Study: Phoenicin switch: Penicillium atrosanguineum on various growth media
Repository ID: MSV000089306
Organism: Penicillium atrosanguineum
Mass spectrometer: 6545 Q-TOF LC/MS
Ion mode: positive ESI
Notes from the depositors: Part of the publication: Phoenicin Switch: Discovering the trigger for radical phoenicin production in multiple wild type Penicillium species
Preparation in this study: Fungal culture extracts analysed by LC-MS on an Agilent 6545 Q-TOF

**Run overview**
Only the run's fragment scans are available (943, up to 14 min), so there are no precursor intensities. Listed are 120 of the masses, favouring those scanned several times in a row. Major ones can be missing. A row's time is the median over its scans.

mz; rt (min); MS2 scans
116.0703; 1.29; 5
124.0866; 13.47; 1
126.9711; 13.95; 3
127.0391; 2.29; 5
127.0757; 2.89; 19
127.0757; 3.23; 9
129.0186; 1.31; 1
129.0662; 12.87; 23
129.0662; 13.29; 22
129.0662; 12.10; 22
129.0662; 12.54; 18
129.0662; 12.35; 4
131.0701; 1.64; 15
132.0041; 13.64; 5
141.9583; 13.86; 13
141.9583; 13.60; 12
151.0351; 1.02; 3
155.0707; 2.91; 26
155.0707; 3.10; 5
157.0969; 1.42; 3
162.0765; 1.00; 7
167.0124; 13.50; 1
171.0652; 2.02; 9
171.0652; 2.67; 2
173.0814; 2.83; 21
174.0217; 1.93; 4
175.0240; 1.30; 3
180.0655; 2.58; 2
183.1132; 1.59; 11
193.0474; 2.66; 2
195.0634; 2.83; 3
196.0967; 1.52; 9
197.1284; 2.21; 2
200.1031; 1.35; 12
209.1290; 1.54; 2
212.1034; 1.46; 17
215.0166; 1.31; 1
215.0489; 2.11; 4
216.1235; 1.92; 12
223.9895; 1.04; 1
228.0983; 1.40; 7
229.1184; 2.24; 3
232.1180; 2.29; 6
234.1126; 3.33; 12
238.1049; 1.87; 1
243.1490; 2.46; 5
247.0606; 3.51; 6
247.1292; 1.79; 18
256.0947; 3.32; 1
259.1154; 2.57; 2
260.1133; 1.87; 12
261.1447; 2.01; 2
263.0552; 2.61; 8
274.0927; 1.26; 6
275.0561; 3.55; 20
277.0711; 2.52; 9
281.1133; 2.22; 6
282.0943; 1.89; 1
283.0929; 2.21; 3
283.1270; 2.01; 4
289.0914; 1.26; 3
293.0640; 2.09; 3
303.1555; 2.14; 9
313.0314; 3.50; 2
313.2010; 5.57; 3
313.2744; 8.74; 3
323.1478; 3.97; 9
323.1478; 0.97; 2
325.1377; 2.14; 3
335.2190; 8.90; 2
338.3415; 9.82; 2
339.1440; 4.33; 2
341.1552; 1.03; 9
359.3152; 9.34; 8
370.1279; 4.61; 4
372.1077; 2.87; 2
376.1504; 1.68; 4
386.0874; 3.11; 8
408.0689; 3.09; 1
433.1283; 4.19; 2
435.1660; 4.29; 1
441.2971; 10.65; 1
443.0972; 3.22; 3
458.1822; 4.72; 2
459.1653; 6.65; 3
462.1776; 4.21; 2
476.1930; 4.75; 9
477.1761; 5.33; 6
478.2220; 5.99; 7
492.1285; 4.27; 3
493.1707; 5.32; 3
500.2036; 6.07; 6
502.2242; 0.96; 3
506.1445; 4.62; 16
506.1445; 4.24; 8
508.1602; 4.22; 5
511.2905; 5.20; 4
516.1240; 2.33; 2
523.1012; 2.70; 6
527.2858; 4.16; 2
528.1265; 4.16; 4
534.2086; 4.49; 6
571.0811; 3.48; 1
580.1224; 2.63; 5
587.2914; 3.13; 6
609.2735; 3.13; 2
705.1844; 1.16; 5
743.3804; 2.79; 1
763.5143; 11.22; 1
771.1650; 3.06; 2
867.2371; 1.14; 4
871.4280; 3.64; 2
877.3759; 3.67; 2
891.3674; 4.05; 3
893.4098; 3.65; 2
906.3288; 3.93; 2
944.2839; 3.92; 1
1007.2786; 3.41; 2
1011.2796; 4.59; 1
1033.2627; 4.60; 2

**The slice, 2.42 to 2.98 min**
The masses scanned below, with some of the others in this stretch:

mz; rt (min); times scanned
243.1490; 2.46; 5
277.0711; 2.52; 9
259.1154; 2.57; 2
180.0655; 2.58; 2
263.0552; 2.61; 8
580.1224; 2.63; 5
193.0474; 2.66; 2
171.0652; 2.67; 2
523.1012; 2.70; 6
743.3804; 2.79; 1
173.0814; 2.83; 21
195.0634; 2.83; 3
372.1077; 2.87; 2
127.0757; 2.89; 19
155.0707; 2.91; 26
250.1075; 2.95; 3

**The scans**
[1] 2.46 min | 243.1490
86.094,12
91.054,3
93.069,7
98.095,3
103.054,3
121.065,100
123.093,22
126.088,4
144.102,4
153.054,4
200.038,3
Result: The ion is C15H19N2O+. This scan alone may not settle the call. Confidence 0.94.
Assigned peaks:
121.065 C8H9O+
93.069 C7H9+

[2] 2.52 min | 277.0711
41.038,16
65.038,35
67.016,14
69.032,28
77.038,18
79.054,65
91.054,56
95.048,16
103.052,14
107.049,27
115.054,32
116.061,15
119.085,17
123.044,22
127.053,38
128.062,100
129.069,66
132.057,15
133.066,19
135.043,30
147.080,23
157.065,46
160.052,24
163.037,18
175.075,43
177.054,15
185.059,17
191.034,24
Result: Ion C14H13O6+, likely [M+H]+ of C14H12O6; structure open. Confidence 0.77.
Assigned peaks:
191.034 C10H7O4+ (C4H6O2 lost)
185.059 C12H9O2+ (C2H4O4 lost)
177.054 C10H9O3+
175.075 C11H11O2+
160.052 C10H8O2+•
157.065 C11H9O+
147.080 C10H11O+
135.043 C8H7O2+
133.066 C9H9O+
132.057 C9H8O+•
129.069 C10H9+
128.062 C10H8+•
127.053 C10H7+
123.044 C7H7O2+
116.061 C9H8+•
115.054 C9H7+
107.049 C7H7O+
91.054 C7H7+
79.054 C6H7+
77.038 C6H5+
65.038 C5H5+
41.038 C3H5+

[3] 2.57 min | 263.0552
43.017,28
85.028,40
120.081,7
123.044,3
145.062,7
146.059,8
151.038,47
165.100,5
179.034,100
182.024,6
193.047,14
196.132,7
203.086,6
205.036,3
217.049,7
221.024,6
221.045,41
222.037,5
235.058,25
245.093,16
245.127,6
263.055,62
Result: Ion C13H11O6+, likely [M+H]+ of C13H10O6; structure open. Confidence 0.89.
Assigned peaks:
263.055 C13H11O6+ precursor
221.045 C11H9O5+ (C2H2O lost)
217.049 C12H9O4+ (CH2O2 lost)
179.034 C9H7O4+ (C4H4O2 lost)
151.038 C8H7O3+
85.028 C4H5O2+
43.017 C2H3O+
Possible structures for C13H10O6 [M+H]+ (probability):
CC1=CC(=O)C(=Cc2c(O)cc(C)oc2=O)C(=O)O1, p=0.34
Erubescenschromone A, CC1=CC(=O)C2(COc3cc(O)c(O)cc3C2=O)O1, p=0.06
not listed, p=0.60

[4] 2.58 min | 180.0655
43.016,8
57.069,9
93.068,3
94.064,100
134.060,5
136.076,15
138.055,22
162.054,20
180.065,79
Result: Level 2: 4-Acetamidobenzoic acid | C9H9NO3 | [M+H]+ | CC(=O)Nc1ccc(C(=O)O)cc1.
Assigned peaks:
180.065 C9H10NO3+ precursor
162.054 C9H8NO2+ (H2O lost)
138.055 C7H8NO2+ (C2H2O lost)
136.076 C8H10NO+ (CO2 lost)
134.060 C8H8NO+ (CH2O2 lost)
94.064 C6H8N+ (C3H2O3 lost)

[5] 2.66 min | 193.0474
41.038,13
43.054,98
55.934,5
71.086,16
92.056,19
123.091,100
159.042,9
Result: Ion formula probably C8H10NaO4+. This ion alone may not settle the call. Much of the strong signal is not assigned to this ion.

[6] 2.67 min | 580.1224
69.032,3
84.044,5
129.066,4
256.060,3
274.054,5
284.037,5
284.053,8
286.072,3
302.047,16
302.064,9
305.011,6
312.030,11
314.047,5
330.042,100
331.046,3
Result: Ion formula probably C24H26N3O12S+. Confidence 0.74.
Assigned peaks:
305.011 C14H9O6S+
84.044 C4H6NO+

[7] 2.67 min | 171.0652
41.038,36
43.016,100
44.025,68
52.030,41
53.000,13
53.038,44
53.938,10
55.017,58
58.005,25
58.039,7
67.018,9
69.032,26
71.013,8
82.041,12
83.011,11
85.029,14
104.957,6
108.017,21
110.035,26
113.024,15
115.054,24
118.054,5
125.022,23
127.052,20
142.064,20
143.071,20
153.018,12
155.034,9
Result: The ion is C8H11O4+. This scan alone may not settle the call.

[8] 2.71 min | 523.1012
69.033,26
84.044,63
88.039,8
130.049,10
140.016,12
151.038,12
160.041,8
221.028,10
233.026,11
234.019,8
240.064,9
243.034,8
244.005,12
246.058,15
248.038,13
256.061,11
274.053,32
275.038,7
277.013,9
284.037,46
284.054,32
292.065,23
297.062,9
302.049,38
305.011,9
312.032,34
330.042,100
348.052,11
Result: Tentative formulas, best first: C22H23N2O11S+ 0.08. Small ions: 130.049 C5H8NO3+, 88.039 C3H6NO2+, 84.044 C4H6NO+.

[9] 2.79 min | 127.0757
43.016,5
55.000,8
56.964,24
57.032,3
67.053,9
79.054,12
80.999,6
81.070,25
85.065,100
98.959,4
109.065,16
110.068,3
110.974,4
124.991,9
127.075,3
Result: Ion C7H11O2+, likely [M+H]+ of C7H10O2; structure open. This scan alone may not settle the call. Confidence 0.80.
Assigned peaks:
127.075 C7H11O2+ precursor
109.065 C7H9O+ (H2O lost)
85.065 C5H9O+ (C2H2O lost)
81.070 C6H9+ (CH2O2 lost)
79.054 C6H7+ (CH4O2 lost)
67.053 C5H7+ (C2H4O2 lost)

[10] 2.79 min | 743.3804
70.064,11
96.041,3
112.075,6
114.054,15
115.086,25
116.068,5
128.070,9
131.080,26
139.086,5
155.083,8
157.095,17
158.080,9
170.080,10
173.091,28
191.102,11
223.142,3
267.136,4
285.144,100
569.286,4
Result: Tentative formulas, best first: C33H55N6O13+ 0.66. If right, neutral C33H54N6O13, [M+H]+. Under C33H55N6O13+: peaks explained: 191.102 C7H15N2O4+, 173.091 C7H13N2O3+, 170.080 C8H12NO3+, 158.080 C7H12NO3+, 139.086 C7H11N2O+, 128.070 C6H10NO2+, 115.086 C5H11N2O+, 114.054 C5H8NO2+, 112.075 C6H10NO+, 70.064 C4H8N+.

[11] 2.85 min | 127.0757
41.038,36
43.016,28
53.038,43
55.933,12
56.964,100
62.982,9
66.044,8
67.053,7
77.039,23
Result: The ion is C7H11O2+.

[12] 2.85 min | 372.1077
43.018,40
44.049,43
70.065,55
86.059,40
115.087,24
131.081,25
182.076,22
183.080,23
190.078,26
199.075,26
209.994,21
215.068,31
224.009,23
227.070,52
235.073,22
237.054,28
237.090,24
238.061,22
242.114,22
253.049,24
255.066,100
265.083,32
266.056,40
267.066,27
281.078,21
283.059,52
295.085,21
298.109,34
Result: Ion formula probably C19H18NO7+. Confidence 0.55.
Assigned peaks:
298.109 C17H16NO4+ (C2H2O3 lost)
295.085 C17H13NO4+•
283.059 C16H11O5+ (C3H7NO2 lost)
267.066 C16H11O4+
266.056 C16H10O4+•
255.066 C15H11O4+
253.049 C15H9O4+
238.061 C15H10O3+•
237.090 C16H13O2+
237.054 C15H9O3+
227.070 C14H11O3+
199.075 C13H11O2+
190.078 C15H10+•
183.080 C13H11O+
86.059 C4H8NO+
70.065 C4H8N+
44.049 C2H6N+
43.018 C2H3O+

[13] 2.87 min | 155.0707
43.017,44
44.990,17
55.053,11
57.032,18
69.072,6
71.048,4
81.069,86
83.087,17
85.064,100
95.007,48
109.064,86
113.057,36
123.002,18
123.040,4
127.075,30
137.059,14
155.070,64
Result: The ion is C8H11O3+. This scan alone may not settle the call. Confidence 0.97.
Assigned peaks:
155.070 C8H11O3+ precursor
137.059 C8H9O2+ (H2O lost)
127.075 C7H11O2+ (CO lost)
109.064 C7H9O+ (CH2O2 lost)
85.064 C5H9O+ (C3H2O2 lost)
81.069 C6H9+ (C2H2O3 lost)

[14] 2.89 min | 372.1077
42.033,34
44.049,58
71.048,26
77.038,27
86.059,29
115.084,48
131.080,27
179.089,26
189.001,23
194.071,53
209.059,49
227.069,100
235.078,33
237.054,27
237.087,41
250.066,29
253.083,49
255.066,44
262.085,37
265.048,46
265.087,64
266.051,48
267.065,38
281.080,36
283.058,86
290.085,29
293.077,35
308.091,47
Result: Ion formula probably C19H18NO7+. Confidence 0.84.
Assigned peaks:
308.091 C18H14NO4+ (CH2O2 + H2O lost)
283.058 C16H11O5+ (C3H7NO2 lost)
281.080 C17H13O4+ (C2H5NO3 lost)
267.065 C16H11O4+
265.048 C16H9O4+
262.085 C17H12NO2+
255.066 C15H11O4+
237.054 C15H9O3+
227.069 C14H11O3+
209.059 C14H9O2+
194.071 C14H10O+•
86.059 C4H8NO+
77.038 C6H5+
44.049 C2H6N+
42.033 C2H4N+
Possible structures for C19H17NO7 [M+H]+ (probability):
Incyclinide, NC(=O)C1=C(O)C2(O)C(=O)C3=C(O)c4c(O)cccc4CC3CC2CC1=O, p=0.10
NC(=O)C1C(=O)CC2CC3Cc4cccc(O)c4C(=O)C3C(=O)C2(O)C1=O, p=0.06
CNCC(=O)OC12COC3=C(O)C(=O)C=CC3=C1c1cc(O)c(O)cc1C2, p=0.05
not listed, p=0.79

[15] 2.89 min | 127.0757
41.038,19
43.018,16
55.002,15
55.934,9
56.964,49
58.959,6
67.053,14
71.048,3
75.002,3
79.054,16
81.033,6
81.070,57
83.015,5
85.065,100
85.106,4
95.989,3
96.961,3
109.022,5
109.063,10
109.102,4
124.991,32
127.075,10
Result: Ion C7H11O2+, likely [M+H]+ of C7H10O2; structure open. This scan alone may not settle the call. Confidence 0.80.
Assigned peaks:
127.075 C7H11O2+ precursor
85.065 C5H9O+ (C2H2O lost)
81.070 C6H9+ (CH2O2 lost)
81.033 C5H5O+ (C2H6O lost)
79.054 C6H7+ (CH4O2 lost)
67.053 C5H7+ (C2H4O2 lost)
43.018 C2H3O+ (C5H8O lost)
41.038 C3H5+ (C4H6O2 lost)

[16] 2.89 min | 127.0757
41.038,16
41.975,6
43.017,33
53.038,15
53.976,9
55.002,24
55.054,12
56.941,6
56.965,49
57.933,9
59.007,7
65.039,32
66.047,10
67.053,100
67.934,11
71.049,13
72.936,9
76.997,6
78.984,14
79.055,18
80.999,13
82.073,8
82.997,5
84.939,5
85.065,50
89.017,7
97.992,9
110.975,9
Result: Ion C7H11O2+, likely [M+H]+ of C7H10O2; structure open. Confidence 0.80.
Assigned peaks:
85.065 C5H9O+ (C2H2O lost)
79.055 C6H7+ (CH4O2 lost)
71.049 C4H7O+ (C3H4O lost)
67.053 C5H7+ (C2H4O2 lost)
65.039 C5H5+ (C2H6O2 lost)
55.054 C4H7+ (C3H4O2 lost)
53.038 C4H5+ (C3H6O2 lost)
43.017 C2H3O+ (C5H8O lost)
41.038 C3H5+ (C4H6O2 lost)

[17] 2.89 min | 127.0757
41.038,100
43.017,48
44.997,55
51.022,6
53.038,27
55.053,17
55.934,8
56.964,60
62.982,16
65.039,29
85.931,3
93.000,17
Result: Ion C7H11O2+, likely [M+H]+ of C7H10O2; structure open. Confidence 0.81.
Assigned peaks:
65.039 C5H5+ (C2H6O2 lost)
55.053 C4H7+ (C3H4O2 lost)
53.038 C4H5+ (C3H6O2 lost)
44.997 CHO2+ (C6H10 lost)
43.017 C2H3O+ (C5H8O lost)
41.038 C3H5+ (C4H6O2 lost)

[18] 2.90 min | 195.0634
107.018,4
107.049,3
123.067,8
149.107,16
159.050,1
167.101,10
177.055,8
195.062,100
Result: The ion is C8H12NaO4+. This ion alone may not settle the call.

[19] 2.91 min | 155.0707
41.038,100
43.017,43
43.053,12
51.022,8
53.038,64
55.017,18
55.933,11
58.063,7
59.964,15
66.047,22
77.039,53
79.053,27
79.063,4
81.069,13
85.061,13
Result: Ion C8H11O3+, likely [M+H]+ of C8H10O3; structure open. Confidence 0.86.
Assigned peaks:
81.069 C6H9+ (C2H2O3 lost)
79.053 C6H7+ (C2H4O3 lost)
77.039 C6H5+ (C2H6O3 lost)
55.017 C3H3O+
53.038 C4H5+
51.022 C4H3+
43.017 C2H3O+
41.038 C3H5+

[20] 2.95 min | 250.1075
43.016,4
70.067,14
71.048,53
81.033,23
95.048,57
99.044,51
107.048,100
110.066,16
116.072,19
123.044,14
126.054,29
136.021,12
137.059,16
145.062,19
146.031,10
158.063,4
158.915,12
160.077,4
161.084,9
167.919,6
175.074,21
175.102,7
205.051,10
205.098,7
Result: Ion formula probably C13H16NO4+. Confidence 0.90.
Assigned peaks:
205.051 C11H9O4+ (C2H7N lost)
175.074 C11H11O2+ (C2H5NO2 lost)
160.077 C10H10NO+ (C3H6O3 lost)
137.059 C8H9O2+
126.054 C6H8NO2+
123.044 C7H7O2+
107.048 C7H7O+
99.044 C5H7O2+
95.048 C6H7O+
81.033 C5H5O+

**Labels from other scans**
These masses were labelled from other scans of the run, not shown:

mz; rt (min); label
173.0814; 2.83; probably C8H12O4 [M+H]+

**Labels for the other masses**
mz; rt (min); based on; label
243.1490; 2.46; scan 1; probably C15H19N2O+
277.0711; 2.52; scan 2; probably C14H12O6 [M+H]+
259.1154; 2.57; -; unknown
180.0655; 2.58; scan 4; putatively 4-Acetamidobenzoic acid, C9H9NO3 [M+H]+
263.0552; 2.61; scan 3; probably C13H10O6 [M+H]+
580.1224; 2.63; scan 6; tentatively C24H26N3O12S+
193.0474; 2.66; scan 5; tentatively C8H10NaO4+ (the spectrum may be mixed)
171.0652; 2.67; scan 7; probably C8H11O4+
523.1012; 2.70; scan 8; unknown
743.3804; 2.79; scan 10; unknown
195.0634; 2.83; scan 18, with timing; probably [M+Na]+ of the molecule that gives 173.0814 (C8H12O4)
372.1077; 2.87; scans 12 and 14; tentatively C19H18NO7+
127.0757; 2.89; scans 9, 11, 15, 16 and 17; probably C7H10O2 [M+H]+
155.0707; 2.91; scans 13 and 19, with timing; probably [M+H-H2O]+ of the molecule that gives 173.0814 (C8H12O4)
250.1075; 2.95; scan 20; tentatively C13H16NO4+

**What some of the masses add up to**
- At 2.83 min, 3 masses probably come from one molecule, C8H12O4: 173.0814 [M+H]+, 195.0634 [M+Na]+ and 155.0707 [M+H-H2O]+.